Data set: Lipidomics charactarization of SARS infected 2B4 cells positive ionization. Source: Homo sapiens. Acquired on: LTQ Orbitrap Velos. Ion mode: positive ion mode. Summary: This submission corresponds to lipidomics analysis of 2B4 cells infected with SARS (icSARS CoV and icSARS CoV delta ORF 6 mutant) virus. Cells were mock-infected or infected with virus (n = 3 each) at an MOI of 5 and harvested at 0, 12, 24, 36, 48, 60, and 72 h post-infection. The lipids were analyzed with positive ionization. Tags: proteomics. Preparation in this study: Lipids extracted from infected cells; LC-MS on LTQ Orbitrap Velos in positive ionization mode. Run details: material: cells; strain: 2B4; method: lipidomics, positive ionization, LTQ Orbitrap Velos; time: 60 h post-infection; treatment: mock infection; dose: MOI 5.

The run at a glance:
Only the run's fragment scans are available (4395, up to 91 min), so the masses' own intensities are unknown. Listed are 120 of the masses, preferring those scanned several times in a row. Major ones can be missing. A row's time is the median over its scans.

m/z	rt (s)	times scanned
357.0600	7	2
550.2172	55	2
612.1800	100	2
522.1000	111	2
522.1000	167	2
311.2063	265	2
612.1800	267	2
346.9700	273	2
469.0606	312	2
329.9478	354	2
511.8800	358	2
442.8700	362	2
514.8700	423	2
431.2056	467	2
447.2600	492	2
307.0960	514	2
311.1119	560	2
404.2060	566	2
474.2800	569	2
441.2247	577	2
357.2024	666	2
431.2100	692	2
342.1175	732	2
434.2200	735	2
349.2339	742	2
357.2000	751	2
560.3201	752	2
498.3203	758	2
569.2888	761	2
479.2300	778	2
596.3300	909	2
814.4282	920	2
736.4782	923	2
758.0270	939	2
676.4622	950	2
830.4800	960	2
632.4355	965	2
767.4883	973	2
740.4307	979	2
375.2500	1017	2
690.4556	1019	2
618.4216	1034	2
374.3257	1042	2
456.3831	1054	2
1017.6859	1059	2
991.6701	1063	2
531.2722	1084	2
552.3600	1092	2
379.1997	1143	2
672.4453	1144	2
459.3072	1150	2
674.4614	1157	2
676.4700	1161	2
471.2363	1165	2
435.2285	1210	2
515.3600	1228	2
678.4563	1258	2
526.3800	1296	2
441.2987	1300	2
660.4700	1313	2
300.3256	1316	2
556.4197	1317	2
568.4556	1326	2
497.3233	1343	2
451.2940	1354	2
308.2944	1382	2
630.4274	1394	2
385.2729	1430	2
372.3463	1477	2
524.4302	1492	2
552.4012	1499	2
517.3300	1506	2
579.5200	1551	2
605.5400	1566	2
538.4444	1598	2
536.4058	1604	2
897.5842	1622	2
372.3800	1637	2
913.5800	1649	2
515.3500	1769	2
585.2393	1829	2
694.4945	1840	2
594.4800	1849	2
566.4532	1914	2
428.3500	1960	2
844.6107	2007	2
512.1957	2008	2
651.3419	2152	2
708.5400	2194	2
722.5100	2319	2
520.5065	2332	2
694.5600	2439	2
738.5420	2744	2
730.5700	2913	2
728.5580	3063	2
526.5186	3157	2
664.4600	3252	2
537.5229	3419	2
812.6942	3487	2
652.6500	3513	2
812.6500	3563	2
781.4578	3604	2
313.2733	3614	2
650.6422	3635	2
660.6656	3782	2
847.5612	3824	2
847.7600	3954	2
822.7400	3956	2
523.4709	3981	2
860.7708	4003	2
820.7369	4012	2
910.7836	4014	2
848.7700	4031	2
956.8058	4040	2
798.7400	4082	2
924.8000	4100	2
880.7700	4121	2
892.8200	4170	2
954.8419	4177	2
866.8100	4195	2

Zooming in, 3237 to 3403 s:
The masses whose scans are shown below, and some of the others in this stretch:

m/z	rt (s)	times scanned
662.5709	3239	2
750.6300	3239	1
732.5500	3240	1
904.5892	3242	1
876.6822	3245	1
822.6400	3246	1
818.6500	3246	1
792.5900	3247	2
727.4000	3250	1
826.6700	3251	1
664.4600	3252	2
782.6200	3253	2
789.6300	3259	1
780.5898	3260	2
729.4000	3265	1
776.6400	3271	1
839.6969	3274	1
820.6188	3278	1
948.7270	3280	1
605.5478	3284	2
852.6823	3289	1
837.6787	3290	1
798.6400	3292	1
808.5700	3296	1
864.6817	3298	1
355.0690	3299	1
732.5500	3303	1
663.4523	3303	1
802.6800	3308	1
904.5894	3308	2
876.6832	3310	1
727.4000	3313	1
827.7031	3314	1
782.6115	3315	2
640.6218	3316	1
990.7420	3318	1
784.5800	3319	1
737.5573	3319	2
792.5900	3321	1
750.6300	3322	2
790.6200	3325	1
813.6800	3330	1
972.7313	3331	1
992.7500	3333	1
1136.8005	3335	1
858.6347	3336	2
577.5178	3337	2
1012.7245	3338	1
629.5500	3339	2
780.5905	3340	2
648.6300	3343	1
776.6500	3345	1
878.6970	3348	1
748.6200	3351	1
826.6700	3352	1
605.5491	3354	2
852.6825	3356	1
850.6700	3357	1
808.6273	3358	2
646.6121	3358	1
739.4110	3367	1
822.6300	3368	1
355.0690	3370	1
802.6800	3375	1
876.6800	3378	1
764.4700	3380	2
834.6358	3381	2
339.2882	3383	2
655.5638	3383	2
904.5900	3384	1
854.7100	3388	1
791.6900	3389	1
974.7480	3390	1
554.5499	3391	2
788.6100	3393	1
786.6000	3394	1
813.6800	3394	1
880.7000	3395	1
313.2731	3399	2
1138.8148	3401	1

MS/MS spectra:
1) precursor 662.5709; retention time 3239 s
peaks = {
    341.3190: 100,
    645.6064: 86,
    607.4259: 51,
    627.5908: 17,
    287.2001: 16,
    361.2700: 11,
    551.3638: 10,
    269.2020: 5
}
Tentative composition C41H76NO5+.

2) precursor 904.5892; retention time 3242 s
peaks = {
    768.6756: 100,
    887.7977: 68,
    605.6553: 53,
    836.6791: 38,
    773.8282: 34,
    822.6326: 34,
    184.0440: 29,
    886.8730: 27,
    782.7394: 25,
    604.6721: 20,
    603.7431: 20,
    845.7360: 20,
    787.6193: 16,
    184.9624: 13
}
Tentative composition C47H87NO13P+. Some main peaks are unassigned, so the spectrum may be mixed.

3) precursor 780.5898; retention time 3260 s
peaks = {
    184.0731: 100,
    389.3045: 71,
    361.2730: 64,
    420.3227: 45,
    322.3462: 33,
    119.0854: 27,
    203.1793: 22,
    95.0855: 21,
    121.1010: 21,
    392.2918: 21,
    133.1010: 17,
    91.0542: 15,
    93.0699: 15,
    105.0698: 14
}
The ion is C45H83NO7P+. Estimated probability 1.00. Class: Glycerophospholipids.
Fragment ions:
  420.3227 C22H47NO4P+
  392.2918 C20H43NO4P+
  389.3045 C25H41O3+
  361.2730 C23H37O3+
  322.3462 C22H44N+
  203.1793 C15H23+
  184.0731 C5H15NO4P+
  133.1010 C10H13+
  121.1010 C9H13+
  119.0854 C9H11+
  105.0698 C8H9+
  95.0855 C7H11+
  93.0699 C7H9+
  91.0542 C7H7+

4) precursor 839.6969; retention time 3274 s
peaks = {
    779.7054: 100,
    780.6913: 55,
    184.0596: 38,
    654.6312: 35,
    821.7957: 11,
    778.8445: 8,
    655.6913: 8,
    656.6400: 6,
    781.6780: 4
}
Tentative composition C49H96N2O6P+. A better scan would help confirm this.

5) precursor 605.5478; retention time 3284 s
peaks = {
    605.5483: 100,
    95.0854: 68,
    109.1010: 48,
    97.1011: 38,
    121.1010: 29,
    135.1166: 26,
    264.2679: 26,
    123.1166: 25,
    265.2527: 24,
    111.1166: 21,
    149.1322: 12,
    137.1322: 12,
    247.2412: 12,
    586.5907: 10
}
Ion C39H73O4+, likely [M+H-H2O]+ of C39H74O5; structure open. Estimated probability 0.94. Class: Glycerolipids.
Fragment ions:
  605.5483 C39H73O4+ (precursor)
  265.2527 C18H33O+
  247.2412 C18H31+
  149.1322 C11H17+
  137.1322 C10H17+
  135.1166 C10H15+
  123.1166 C9H15+
  121.1010 C9H13+
  111.1166 C8H15+
  109.1010 C8H13+
  97.1011 C7H13+
  95.0854 C7H11+

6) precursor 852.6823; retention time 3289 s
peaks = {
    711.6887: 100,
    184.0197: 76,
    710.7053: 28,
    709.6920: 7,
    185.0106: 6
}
Tentative composition C50H95NO7P+. A better scan would help confirm this.

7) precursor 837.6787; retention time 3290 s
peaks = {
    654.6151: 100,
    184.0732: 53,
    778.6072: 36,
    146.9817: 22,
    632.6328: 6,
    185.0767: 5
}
Probably SM 42:1;O2, C47H95N2O6P, as [M+Na]+. Estimated probability 0.81.
Fragment ions:
  778.6072 C44H86NNaO6P+
  146.9817 C2H5NaO4P+

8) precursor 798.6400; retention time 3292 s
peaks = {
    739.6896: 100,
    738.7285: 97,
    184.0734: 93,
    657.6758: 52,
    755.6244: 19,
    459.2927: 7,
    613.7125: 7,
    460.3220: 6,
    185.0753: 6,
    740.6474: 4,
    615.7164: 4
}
Tentative composition C46H89NO7P+. A better scan would help confirm this. Some main peaks are unassigned, so the spectrum may be mixed.

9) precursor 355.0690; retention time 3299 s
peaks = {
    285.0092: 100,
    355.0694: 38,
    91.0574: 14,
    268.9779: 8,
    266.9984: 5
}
Likely siloxane background ion. Estimated probability 0.95.

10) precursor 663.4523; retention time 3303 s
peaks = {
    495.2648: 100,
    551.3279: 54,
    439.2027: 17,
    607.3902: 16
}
Likely Tris(2,4-di-tert-butylphenyl)phosphate, CC(C)(C)c1ccc(OP(=O)(Oc2ccc(C(C)(C)C)cc2C(C)(C)C)Oc2ccc(C(C)(C)C)cc2C(C)(C)C)c(C(C)(C)C)c1 or a close isomer (C42H63O4P, [M+H]+). Estimated probability 0.75. Class: Organic phosphoric acids and derivatives.
Candidates for C42H63O4P [M+H]+, with the chance of each:
  Tris(2,4-di-tert-butylphenyl)phosphate, CC(C)(C)c1ccc(OP(=O)(Oc2ccc(C(C)(C)C)cc2C(C)(C)C)Oc2ccc(C(C)(C)C)cc2C(C)(C)C)c(C(C)(C)C)c1 40%
  tris(3,5-ditert-butylphenyl) phosphate, CC(C)(C)c1cc(OP(=O)(Oc2cc(C(C)(C)C)cc(C(C)(C)C)c2)Oc2cc(C(C)(C)C)cc(C(C)(C)C)c2)cc(C(C)(C)C)c1 4%
  not listed 56%
Fragment ions:
  607.3902 C38H56O4P+
  551.3279 C34H48O4P+
  495.2648 C30H40O4P+
  439.2027 C26H32O4P+

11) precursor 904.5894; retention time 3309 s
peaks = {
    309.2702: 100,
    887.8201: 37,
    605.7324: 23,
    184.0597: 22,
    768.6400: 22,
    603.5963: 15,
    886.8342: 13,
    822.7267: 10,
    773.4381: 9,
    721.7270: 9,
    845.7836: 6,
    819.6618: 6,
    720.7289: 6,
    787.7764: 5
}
Tentative composition C47H87NO13P+. Estimated probability 0.58.
Fragment ions:
  184.0597 C8H10NO4+

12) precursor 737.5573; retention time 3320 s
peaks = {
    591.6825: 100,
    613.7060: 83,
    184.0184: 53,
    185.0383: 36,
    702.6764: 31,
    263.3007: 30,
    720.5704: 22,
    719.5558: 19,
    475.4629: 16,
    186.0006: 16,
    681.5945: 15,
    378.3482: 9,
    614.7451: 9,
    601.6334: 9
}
Tentative composition C42H78N2O6P+. A better scan would help confirm this. Some main peaks are unassigned, so the spectrum may be mixed.

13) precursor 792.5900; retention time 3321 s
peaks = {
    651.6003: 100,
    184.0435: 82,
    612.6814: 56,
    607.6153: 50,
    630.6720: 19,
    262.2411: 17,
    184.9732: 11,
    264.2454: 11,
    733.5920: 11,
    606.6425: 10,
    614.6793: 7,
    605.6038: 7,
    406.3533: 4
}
Ion C46H83NO7P+, likely [M+H]+ of C46H82NO7P; structure open. Estimated probability 0.73. Class: Glycerophospholipids. A better scan would help confirm this.
Fragment ions:
  733.5920 C45H82O5P+
  607.6153 C44H79+
  605.6038 C44H77+

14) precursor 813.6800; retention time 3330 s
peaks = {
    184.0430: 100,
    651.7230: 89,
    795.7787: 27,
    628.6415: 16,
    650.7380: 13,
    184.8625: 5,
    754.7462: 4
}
Tentative composition C47H94N2O6P+. A better scan would help confirm this.

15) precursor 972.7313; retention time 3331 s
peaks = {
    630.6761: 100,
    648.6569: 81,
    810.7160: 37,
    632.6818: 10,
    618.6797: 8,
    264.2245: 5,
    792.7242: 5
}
The ion is C54H102NO13+. A better scan would help confirm this. Estimated probability 0.98.
Fragment ions:
  810.7160 C49H96NO7+
  792.7242 C53H94NO3+
  648.6569 C47H84+•

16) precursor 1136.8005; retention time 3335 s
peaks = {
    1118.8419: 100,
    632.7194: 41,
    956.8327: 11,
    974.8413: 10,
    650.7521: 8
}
Tentative composition C60H114NO18+. A better scan would help confirm this. Some main peaks are unassigned, so the spectrum may be mixed.

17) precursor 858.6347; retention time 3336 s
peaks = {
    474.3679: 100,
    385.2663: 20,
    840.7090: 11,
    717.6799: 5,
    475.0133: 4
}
The ion is C51H89NO7P+. Estimated probability 0.96. Class: Glycerophospholipids. A better scan would help confirm this.
Fragment ions:
  474.3679 C26H53NO4P+

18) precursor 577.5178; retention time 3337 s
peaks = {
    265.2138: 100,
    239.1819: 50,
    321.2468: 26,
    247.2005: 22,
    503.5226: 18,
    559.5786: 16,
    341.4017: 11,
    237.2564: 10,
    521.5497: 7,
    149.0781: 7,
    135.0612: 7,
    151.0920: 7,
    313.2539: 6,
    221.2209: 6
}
Tentative composition C37H69O4+. A better scan would help confirm this.

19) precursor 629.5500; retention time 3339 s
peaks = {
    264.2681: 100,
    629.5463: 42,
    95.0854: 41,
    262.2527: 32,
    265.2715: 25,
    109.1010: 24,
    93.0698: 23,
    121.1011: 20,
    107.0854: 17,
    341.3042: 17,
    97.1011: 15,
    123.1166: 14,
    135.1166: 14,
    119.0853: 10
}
By mass alone: 135.1166 C10H15+, 123.1166 C9H15+, 121.1011 C9H13+, 119.0853 C9H11+, 109.1010 C8H13+, 107.0854 C8H11+, 97.1011 C7H13+, 95.0854 C7H11+, 93.0698 C7H9+.

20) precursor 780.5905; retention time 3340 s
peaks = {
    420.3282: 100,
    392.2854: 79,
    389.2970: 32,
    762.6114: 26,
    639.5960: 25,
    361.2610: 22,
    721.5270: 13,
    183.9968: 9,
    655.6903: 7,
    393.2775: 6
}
The ion is C45H83NO7P+. Estimated probability 0.97. Class: Glycerophospholipids. A better scan would help confirm this.
Fragment ions:
  361.2610 C22H35NO3+•

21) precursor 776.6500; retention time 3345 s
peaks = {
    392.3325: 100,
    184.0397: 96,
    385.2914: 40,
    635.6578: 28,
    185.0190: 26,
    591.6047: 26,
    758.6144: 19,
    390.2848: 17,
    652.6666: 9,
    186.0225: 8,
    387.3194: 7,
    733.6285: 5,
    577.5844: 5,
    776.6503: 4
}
Tentative composition C44H91NO7P+. A better scan would help confirm this.

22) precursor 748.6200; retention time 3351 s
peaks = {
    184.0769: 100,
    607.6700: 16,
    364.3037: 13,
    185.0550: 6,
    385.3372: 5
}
Tentative composition C42H87NO7P+.

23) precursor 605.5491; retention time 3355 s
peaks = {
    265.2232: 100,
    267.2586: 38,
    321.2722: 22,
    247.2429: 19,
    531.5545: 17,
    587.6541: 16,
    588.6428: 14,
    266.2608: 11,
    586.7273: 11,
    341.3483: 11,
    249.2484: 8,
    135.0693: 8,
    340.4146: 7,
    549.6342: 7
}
Tentative composition C39H73O4+.

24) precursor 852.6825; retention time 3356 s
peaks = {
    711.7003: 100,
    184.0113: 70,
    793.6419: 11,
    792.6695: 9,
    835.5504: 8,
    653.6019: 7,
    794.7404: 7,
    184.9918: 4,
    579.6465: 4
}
Tentative composition C50H95NO7P+. A better scan would help confirm this. Estimated probability 0.70.
Fragment ions:
  793.6419 C48H90O6P+
  711.7003 C49H91O2+

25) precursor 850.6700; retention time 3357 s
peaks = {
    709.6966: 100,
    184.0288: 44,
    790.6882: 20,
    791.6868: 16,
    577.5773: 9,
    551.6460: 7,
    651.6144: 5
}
Tentative composition C50H93NO7P+. A better scan would help confirm this.

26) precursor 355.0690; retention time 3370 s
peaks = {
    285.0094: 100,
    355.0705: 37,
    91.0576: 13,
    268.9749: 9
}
Likely siloxane background ion. Estimated probability 0.95.

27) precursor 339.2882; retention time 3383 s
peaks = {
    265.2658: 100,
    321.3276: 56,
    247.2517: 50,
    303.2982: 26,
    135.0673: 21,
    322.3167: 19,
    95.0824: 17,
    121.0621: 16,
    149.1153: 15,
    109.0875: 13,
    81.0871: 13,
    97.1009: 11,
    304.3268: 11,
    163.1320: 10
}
The ion is C21H39O3+. A better scan would help confirm this. Some main peaks are unassigned, so the spectrum may be mixed.

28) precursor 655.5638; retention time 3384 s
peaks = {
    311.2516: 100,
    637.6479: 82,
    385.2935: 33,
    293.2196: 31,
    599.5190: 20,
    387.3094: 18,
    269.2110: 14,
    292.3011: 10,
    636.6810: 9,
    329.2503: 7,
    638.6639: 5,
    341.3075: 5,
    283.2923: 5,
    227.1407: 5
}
Tentative composition C43H75O4+. A better scan would help confirm this. Some main peaks are unassigned, so the spectrum may be mixed.

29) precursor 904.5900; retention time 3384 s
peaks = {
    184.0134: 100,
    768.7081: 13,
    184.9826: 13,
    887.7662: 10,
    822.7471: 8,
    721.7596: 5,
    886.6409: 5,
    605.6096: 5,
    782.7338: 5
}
Tentative composition C47H87NO13P+. Estimated probability 0.56.

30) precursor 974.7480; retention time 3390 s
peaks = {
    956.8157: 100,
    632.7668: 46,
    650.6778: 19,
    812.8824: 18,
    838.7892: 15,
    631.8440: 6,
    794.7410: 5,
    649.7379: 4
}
Tentative composition C54H104NO13+. A better scan would help confirm this. Some main peaks are unassigned, so the spectrum may be mixed.

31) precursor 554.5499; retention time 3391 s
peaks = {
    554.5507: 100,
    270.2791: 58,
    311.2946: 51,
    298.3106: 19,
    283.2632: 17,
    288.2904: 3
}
Tentative composition C35H72NO3+. A better scan would help confirm this. Estimated probability 0.69.
Fragment ions:
  554.5507 C35H72NO3+ (precursor)
  311.2946 C20H39O2+
  298.3106 C19H40NO+
  288.2904 C17H38NO2+
  283.2632 C18H35O2+
  270.2791 C17H36NO+

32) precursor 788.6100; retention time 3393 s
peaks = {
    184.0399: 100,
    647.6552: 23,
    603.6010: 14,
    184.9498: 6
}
Tentative composition C44H87NO8P+. A better scan would help confirm this. Estimated probability 0.59.
Fragment ions:
  184.0399 C11H6NO2+

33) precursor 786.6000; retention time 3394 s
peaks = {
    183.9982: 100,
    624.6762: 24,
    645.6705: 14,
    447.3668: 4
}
Tentative composition C44H85NO8P+. A better scan would help confirm this. Some main peaks are unassigned, so the spectrum may be mixed.

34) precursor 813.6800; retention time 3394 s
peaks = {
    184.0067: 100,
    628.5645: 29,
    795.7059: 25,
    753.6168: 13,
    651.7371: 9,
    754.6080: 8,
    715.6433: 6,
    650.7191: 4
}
Tentative composition C47H94N2O6P+. A better scan would help confirm this. Estimated probability 0.66.
Fragment ions:
  754.6080 C44H85NO6P+
  753.6168 C45H86O6P+
  715.6433 C42H88N2O4P+
  650.7191 C44H92NO+

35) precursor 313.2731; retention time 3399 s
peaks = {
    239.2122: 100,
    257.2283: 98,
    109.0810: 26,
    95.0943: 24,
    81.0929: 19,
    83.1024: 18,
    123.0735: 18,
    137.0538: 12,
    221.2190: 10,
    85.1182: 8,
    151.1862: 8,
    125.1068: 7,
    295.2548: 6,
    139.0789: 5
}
Tentative composition C19H37O3+. A better scan would help confirm this. Some main peaks are unassigned, so the spectrum may be mixed.

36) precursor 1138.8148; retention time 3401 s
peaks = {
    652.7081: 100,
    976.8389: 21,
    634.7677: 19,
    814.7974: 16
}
Tentative composition C60H116NO18+. A better scan would help confirm this.

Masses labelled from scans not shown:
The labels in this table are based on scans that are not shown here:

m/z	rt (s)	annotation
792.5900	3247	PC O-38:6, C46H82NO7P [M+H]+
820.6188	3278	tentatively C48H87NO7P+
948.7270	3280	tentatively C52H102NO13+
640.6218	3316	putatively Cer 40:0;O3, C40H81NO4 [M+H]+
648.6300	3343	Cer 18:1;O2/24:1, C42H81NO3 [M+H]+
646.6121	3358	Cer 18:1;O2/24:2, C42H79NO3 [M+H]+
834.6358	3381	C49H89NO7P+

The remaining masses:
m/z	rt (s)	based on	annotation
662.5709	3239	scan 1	tentatively C41H76NO5+
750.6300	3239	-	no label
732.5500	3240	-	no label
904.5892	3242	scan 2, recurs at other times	tentatively C47H87NO13P+ (the spectrum may be mixed) (perhaps background, or a peak's tail)
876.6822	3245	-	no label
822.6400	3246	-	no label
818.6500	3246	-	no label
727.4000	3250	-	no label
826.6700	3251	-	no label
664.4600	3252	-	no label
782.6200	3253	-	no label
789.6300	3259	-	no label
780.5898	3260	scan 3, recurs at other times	C45H83NO7P+ (perhaps background, or a peak's tail)
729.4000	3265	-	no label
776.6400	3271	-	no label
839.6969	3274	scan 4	tentatively C49H96N2O6P+
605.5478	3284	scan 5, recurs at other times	probably C39H74O5 [M+H-H2O]+ (perhaps background, or a peak's tail)
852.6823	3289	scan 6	tentatively C50H95NO7P+
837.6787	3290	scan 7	likely SM 42:1;O2, C47H95N2O6P [M+Na]+
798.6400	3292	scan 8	tentatively C46H89NO7P+ (the spectrum may be mixed)
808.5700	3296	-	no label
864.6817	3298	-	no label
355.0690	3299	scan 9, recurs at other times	probably a siloxane background ion (perhaps background, or a peak's tail)
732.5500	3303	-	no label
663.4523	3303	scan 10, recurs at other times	likely Tris(2,4-di-tert-butylphenyl)phosphate or an isomer, C42H63O4P [M+H]+, usually a lab contaminant (perhaps background, or a peak's tail)
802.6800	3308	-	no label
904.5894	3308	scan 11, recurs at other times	tentatively C47H87NO13P+ (perhaps background, or a peak's tail)
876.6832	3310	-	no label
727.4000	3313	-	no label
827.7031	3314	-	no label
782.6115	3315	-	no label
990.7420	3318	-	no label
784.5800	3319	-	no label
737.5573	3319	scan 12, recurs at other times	tentatively C42H78N2O6P+ (the spectrum may be mixed) (perhaps background, or a peak's tail)
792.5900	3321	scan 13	probably C46H82NO7P [M+H]+
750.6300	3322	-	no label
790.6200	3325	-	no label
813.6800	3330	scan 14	tentatively C47H94N2O6P+
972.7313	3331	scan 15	probably C54H102NO13+
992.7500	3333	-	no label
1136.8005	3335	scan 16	tentatively C60H114NO18+ (the spectrum may be mixed)
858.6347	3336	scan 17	probably C51H89NO7P+
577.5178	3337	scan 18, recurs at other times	tentatively C37H69O4+ (perhaps background, or a peak's tail)
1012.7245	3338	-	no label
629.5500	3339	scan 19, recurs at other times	no label (perhaps background, or a peak's tail)
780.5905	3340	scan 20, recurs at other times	probably C45H83NO7P+ (perhaps background, or a peak's tail)
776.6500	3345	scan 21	tentatively C44H91NO7P+
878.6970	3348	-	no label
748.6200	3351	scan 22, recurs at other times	tentatively C42H87NO7P+ (perhaps background, or a peak's tail)
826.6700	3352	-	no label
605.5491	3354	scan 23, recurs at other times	tentatively C39H73O4+ (perhaps background, or a peak's tail)
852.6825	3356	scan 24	tentatively C50H95NO7P+
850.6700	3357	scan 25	tentatively C50H93NO7P+
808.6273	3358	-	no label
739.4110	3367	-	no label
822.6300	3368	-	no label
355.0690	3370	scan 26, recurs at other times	probably a siloxane background ion (perhaps background, or a peak's tail)
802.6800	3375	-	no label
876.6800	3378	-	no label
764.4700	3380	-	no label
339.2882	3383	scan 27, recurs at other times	probably C21H39O3+ (the spectrum may be mixed) (perhaps background, or a peak's tail)
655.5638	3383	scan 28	tentatively C43H75O4+ (the spectrum may be mixed)
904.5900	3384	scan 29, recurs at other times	tentatively C47H87NO13P+ (perhaps background, or a peak's tail)
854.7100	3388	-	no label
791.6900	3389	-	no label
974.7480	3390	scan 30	tentatively C54H104NO13+ (the spectrum may be mixed)
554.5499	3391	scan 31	tentatively C35H72NO3+
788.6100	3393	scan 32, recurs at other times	tentatively C44H87NO8P+ (perhaps background, or a peak's tail)
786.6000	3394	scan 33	tentatively C44H85NO8P+ (the spectrum may be mixed)
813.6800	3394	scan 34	tentatively C47H94N2O6P+
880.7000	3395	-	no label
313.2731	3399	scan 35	tentatively C19H37O3+ (the spectrum may be mixed)
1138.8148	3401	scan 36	tentatively C60H116NO18+